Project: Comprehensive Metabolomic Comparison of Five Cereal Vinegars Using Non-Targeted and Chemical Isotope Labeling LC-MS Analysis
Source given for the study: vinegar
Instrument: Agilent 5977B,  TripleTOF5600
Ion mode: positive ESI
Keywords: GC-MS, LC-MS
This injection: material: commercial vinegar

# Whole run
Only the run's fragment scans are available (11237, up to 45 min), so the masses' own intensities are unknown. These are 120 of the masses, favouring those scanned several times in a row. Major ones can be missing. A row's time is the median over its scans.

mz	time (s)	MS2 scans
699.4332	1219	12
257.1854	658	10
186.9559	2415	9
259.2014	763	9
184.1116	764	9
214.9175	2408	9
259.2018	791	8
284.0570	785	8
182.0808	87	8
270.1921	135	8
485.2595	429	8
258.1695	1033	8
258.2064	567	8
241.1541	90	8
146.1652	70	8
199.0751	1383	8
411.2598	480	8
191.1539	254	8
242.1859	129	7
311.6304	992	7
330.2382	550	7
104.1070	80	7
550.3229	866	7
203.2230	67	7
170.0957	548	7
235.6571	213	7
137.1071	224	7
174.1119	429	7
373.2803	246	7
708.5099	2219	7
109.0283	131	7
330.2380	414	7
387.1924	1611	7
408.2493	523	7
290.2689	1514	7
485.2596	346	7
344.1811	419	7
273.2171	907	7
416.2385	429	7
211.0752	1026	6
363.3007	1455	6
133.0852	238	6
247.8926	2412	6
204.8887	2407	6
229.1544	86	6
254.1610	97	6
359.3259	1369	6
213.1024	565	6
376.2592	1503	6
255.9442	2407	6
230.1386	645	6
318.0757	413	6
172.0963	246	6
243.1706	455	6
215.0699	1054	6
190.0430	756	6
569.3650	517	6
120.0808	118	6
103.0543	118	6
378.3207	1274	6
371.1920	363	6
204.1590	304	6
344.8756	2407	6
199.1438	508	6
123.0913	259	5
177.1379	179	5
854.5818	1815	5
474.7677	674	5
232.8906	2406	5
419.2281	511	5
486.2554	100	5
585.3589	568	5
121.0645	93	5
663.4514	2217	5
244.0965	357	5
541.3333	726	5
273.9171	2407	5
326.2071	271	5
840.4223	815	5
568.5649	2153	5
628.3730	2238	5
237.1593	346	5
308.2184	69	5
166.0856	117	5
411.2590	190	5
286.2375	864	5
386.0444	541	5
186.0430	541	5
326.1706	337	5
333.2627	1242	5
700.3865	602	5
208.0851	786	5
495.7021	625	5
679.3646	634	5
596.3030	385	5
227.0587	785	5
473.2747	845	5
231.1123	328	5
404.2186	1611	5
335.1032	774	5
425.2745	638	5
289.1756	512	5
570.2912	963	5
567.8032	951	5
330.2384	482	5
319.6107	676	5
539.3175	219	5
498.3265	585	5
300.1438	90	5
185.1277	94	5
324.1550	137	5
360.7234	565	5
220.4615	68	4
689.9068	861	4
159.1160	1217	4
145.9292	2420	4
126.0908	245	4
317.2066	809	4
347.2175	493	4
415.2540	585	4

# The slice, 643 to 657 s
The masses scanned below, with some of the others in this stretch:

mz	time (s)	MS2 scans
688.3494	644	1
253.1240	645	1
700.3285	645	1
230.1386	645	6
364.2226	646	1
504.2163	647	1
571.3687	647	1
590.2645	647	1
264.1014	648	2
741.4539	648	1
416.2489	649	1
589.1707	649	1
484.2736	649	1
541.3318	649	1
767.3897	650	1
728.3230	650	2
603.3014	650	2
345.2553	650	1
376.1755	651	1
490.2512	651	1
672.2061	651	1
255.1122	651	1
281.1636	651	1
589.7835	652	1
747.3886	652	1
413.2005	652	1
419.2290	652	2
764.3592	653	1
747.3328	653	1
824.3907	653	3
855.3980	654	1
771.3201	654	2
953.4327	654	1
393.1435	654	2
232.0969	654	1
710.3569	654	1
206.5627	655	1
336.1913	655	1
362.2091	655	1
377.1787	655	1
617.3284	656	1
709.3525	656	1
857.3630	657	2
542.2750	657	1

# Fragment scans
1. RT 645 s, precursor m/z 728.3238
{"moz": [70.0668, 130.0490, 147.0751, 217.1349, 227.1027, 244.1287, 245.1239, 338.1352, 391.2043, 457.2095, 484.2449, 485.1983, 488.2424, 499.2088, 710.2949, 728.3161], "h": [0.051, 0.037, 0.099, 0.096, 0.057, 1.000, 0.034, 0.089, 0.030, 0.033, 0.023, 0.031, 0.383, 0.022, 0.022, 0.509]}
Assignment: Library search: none. No confident formula.

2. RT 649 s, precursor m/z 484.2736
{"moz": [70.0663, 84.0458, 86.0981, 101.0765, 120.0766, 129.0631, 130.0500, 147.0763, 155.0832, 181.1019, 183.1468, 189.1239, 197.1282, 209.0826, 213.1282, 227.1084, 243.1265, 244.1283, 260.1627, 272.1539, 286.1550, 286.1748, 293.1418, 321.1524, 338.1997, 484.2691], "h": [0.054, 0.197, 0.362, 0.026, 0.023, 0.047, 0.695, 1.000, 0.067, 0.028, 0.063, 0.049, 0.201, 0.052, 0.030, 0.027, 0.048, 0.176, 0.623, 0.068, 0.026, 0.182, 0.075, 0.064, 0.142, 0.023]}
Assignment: C22H38N5O7+; most likely C22H37N5O7 as [M+H]+. No structure assigned. Estimated probability 0.90. Likely class: Polypeptides.
Annotated peaks:
  70.0663 C4H8N+
  130.0500 C5H8NO3+
  147.0763 C5H11N2O3+
  189.1239 C8H17N2O3+
  197.1282 C10H17N2O2+
  244.1283 C10H18N3O4+
  286.1748 C13H24N3O4+
Possible structures for C22H37N5O7 [M+H]+ (probability):
  9% CCC(C)C(NC(=O)C1CCC(=O)N1)C(=O)NC(CC(C)C)C(=O)NC(CCC(N)=O)C(=O)O (in silico)
  4% CC(C)CC(NC(=O)C(CC(C)C)NC(=O)C1CCC(=O)N1)C(=O)NC(CCC(N)=O)C(=O)O (in silico)
  87% none of these

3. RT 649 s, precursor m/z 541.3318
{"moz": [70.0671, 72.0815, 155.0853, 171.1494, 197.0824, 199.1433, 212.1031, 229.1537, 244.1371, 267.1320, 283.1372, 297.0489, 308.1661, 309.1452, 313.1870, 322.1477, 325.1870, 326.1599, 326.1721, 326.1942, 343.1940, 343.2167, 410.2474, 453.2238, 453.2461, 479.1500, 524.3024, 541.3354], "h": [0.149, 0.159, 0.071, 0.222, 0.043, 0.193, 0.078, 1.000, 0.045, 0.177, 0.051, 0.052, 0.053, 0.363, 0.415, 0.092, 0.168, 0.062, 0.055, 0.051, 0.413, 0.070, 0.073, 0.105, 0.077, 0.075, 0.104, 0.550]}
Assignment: C25H45N6O7+; most likely C25H44N6O7 as [M+H]+. No structure assigned. Estimated probability 0.96.
Annotated peaks:
  72.0815 C4H10N+
  155.0853 C12H11+
  171.1494 C9H19N2O+
  212.1031 C9H14N3O3+
  283.1372 C7H19N6O6+
  297.0489 C10H9N4O7+
  309.1452 C15H21N2O5+
  313.1870 C14H25N4O4+
  325.1870 C15H25N4O4+
  326.1599 C16H24NO6+
  326.1721 C15H24N3O5+
  326.1942 C12H28N3O7+
  343.1940 C10H27N6O7+
  410.2474 C24H32N3O3+
  453.2238 C20H31N5O7+•
  453.2461 C20H33N6O6+ (loss of C5H12O)
  541.3354 precursor

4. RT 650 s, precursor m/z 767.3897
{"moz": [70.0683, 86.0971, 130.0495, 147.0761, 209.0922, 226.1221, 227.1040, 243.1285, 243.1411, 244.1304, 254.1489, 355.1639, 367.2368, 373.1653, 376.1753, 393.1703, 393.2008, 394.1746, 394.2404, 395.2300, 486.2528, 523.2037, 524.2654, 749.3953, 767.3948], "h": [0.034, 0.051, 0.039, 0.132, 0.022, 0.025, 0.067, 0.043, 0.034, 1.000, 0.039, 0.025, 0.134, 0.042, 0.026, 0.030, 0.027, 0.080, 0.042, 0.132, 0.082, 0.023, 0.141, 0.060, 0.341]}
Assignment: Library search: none. No confident formula. Small ions: 147.0761 C5H11N2O3+, 86.0971 C5H12N+.

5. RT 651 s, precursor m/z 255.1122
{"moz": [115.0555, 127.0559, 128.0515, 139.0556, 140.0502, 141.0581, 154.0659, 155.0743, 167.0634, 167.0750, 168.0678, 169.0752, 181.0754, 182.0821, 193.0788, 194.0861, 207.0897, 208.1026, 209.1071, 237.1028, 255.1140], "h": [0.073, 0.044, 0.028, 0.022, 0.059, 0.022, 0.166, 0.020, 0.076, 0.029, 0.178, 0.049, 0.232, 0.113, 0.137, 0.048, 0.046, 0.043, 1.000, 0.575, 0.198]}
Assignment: Level 3: related to the [M+H]+ ion of 3-(9H-pyrido(3,4-b)indol-1-yl)propanoic acid, O=C(O)CCc1nccc2c1[nH]c1ccccc12, with +CH2 (+14.0157 Da). That gives C15H14N2O2 ([M+H]+). Probably one more CH2 (methylated form or homolog); the site is not known. The link is tentative.
Annotated peaks:
  115.0555 C9H7+
  140.0502 C10H6N+
  154.0659 C11H8N+
  169.0752 C11H9N2+ (loss of C4H6O2)
  181.0754 C12H9N2+ (loss of C3H6O2)
  209.1071 C14H13N2+ (loss of CH2O2)
  237.1028 C15H13N2O+ (loss of H2O)
  255.1140 precursor

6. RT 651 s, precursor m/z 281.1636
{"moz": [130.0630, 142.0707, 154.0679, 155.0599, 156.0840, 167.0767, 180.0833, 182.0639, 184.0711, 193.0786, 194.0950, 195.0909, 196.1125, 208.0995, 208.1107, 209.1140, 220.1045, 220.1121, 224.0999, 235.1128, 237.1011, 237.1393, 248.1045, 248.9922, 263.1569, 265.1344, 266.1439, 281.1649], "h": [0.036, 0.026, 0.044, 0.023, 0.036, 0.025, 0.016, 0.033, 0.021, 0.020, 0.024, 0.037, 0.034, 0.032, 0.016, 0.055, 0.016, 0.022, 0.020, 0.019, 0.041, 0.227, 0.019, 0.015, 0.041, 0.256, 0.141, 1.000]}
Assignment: C18H21N2O+; most likely C18H20N2O as [M+H]+. No structure assigned. Estimated probability 0.91.
Annotated peaks:
  155.0599 C10H7N2+
  195.0909 C13H11N2+ (loss of C5H10O)
  196.1125 C14H14N+ (loss of C4H7NO)
  208.0995 C14H12N2+•
  220.1121 C16H14N+ (loss of C2H7NO)
  235.1128 C17H15O+ (loss of CH6N2)
  237.1011 C15H13N2O+ (loss of C3H8)
  237.1393 C16H17N2+ (loss of C2H4O)
  265.1344 C17H17N2O+ (loss of CH4)
  281.1649 precursor

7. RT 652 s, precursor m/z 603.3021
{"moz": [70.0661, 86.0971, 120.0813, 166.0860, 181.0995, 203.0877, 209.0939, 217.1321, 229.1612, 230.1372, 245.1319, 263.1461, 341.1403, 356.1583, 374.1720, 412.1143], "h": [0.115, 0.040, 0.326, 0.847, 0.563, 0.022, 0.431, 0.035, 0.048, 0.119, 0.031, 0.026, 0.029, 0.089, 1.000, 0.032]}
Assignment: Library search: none. No confident formula. Small ions: 120.0813 C8H10N+, 70.0661 C4H8N+. Commonly read as 120.0813 (phenylalanine immonium), though other structures fit.

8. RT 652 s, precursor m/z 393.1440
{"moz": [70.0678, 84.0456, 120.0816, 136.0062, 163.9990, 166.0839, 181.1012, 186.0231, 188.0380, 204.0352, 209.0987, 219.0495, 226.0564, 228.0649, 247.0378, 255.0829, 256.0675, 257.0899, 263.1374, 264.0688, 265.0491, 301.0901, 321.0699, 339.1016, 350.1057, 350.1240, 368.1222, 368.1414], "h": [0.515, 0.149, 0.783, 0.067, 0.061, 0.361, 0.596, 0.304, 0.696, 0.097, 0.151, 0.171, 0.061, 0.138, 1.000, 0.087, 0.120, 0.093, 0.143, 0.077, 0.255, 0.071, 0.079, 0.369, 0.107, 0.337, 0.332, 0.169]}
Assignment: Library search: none. No confident formula. Small ions: 120.0816 C8H10N+, 84.0456 C4H6NO+. Commonly read as 120.0816 (phenylalanine immonium), though other structures fit.

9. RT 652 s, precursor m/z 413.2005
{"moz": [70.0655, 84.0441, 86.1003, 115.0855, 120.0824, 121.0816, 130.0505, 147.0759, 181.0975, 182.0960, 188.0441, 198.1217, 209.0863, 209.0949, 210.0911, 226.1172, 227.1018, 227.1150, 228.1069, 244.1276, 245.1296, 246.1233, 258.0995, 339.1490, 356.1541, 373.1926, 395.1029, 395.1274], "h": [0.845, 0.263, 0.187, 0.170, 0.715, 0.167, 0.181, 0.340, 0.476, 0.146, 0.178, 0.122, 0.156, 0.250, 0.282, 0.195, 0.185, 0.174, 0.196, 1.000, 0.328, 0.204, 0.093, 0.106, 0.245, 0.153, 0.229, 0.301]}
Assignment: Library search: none. No confident formula. Small ions: 147.0759 C5H11N2O3+, 130.0505 C5H8NO3+, 84.0441 C4H6NO+, 70.0655 C4H8N+. Commonly read as 84.0441 (glutamate or glutamine fragment), 70.0655 (proline immonium), though other structures fit.

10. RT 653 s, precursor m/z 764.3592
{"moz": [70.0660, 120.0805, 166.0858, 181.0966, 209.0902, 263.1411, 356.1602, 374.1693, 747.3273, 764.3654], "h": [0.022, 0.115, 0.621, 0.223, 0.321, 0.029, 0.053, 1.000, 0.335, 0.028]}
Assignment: C38H50N7O10+; most likely C19H23N3O5 as [2M+NH4]+. No structure assigned. This ion alone may not settle the call. Estimated probability 0.90.
Annotated peaks:
  120.0805 C8H10N+
  166.0858 C9H12NO2+
  181.0966 C9H13N2O2+
  764.3654 precursor

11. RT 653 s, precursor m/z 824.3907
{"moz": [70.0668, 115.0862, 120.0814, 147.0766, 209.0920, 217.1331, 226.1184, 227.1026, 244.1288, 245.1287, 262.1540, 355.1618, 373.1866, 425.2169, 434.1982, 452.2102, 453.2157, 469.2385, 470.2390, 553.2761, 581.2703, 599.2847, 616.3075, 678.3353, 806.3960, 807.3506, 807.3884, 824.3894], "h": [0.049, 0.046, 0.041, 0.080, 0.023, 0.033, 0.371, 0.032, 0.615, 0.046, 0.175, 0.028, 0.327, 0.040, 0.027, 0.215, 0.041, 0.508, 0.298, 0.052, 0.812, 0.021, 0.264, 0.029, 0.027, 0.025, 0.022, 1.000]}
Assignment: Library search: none. No confident formula. Small ions: 147.0766 C5H11N2O3+, 120.0814 C8H10N+, 115.0862 C5H11N2O+.

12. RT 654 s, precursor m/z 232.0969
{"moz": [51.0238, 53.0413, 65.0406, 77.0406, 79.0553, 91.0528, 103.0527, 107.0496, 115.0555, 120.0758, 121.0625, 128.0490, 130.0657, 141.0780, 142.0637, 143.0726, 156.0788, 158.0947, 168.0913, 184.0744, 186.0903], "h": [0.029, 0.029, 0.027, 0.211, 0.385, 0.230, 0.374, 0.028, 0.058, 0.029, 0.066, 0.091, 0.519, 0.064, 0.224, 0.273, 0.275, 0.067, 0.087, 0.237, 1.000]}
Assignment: C13H14NO3+; most likely C13H13NO3 as [M+H]+. No structure assigned.

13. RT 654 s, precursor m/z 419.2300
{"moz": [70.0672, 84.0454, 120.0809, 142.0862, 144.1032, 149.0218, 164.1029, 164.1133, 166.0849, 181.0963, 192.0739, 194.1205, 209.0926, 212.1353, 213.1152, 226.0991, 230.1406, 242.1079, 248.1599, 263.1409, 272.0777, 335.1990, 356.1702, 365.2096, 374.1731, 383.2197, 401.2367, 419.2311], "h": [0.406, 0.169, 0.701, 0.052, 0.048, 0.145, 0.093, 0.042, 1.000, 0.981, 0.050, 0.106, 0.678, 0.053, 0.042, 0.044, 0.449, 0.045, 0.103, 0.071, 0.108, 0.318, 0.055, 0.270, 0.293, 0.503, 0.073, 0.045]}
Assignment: Ion formula probably C21H31N4O5+. Estimated probability 0.62.
Annotated peaks:
  84.0454 C4H6NO+
  120.0809 C8H10N+
  142.0862 C7H12NO2+
  144.1032 C7H14NO2+
  164.1029 C5H14N3O3+
  181.0963 C9H13N2O2+
  209.0926 C10H13N2O3+
  230.1406 C11H20NO4+
  248.1599 C10H22N3O4+
  263.1409 C14H19N2O3+
  335.1990 C18H27N2O4+ (loss of C3H4N2O)
  365.2096 C19H29N2O5+ (loss of C2H2N2)
  374.1731 C19H24N3O5+ (loss of C2H7N)
  419.2311 precursor

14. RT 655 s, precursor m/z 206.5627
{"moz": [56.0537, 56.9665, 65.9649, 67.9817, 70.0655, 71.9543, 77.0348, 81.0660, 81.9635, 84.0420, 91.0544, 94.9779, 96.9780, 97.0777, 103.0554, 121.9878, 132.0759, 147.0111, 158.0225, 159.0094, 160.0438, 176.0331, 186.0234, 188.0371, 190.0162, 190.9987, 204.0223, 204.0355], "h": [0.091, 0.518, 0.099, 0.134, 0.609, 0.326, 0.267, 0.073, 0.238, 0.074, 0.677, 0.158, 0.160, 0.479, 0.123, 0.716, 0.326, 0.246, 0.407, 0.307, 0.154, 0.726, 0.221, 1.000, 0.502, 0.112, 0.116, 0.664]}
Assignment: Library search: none. No confident formula.

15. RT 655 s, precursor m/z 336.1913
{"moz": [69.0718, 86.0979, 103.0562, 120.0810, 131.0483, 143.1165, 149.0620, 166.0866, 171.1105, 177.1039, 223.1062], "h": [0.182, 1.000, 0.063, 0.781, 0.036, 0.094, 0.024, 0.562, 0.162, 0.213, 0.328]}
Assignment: Ion formula probably C17H26N3O4+. The call may need more than this one scan.

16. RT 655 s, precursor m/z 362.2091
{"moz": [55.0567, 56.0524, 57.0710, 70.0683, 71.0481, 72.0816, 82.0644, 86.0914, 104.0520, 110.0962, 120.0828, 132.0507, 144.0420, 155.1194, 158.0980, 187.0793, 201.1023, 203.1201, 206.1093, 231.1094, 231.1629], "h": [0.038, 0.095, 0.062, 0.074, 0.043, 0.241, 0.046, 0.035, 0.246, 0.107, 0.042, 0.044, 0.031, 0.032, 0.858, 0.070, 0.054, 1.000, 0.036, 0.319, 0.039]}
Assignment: Ion formula probably C16H32N3O4S+. A better scan would help confirm this.

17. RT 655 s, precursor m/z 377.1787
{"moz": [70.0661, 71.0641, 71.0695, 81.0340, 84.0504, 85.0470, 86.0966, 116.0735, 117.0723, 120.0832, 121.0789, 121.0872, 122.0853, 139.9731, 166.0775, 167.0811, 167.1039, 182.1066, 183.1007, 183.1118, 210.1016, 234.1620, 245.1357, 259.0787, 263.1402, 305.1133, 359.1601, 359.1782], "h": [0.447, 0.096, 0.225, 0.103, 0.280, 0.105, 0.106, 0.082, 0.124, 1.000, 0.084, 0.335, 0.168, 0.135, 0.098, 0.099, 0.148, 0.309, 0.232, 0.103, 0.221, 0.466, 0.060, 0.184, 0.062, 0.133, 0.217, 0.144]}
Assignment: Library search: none. No confident formula. Small ions: 86.0966 C5H12N+, 81.0340 C5H5O+, 70.0661 C4H8N+. Commonly read as 70.0661 (proline immonium), though other structures fit.

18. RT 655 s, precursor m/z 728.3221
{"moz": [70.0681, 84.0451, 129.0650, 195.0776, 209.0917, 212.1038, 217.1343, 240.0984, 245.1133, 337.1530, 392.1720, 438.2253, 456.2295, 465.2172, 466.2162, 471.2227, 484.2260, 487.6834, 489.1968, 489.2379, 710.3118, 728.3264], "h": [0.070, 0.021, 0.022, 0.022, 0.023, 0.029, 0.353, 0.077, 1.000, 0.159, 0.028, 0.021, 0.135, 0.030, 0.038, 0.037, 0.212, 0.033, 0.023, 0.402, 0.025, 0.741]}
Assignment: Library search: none. No confident formula.

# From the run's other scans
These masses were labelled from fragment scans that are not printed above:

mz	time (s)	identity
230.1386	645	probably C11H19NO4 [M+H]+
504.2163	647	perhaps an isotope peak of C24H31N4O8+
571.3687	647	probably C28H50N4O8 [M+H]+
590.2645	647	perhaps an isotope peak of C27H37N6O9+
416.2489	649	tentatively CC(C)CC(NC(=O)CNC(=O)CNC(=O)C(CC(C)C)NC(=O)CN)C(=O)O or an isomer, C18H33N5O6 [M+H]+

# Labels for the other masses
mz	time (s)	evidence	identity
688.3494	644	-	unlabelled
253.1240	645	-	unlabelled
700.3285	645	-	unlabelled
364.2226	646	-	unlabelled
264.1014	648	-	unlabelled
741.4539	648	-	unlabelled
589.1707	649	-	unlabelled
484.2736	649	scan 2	probably C22H37N5O7 [M+H]+
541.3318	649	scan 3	probably C25H44N6O7 [M+H]+
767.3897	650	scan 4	unlabelled
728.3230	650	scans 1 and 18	unlabelled
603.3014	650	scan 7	unlabelled
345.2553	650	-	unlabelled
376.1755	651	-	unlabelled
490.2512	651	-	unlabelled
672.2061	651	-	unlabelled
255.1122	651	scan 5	probably C15H14N2O2 [M+H]+
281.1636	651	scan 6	probably C18H20N2O [M+H]+
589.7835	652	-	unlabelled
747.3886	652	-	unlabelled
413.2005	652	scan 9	unlabelled
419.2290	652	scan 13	tentatively C21H31N4O5+
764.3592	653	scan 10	probably C19H23N3O5 [2M+NH4]+
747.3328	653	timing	probably [2M+H]+ of the molecule that gives 764.3592 (C19H23N3O5)
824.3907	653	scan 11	unlabelled
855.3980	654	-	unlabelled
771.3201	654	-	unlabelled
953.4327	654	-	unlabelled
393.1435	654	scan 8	unlabelled
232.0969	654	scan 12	probably C13H13NO3 [M+H]+
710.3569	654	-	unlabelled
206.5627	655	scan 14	unlabelled
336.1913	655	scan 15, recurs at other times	tentatively C17H26N3O4+ (perhaps background, or a peak's tail)
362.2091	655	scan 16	tentatively C16H32N3O4S+
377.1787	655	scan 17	unlabelled
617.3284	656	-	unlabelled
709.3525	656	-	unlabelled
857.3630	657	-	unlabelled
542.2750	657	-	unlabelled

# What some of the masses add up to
- At 653 s, 2 masses probably come from one molecule, C19H23N3O5: 764.3592 [2M+NH4]+ and 747.3328 [2M+H]+.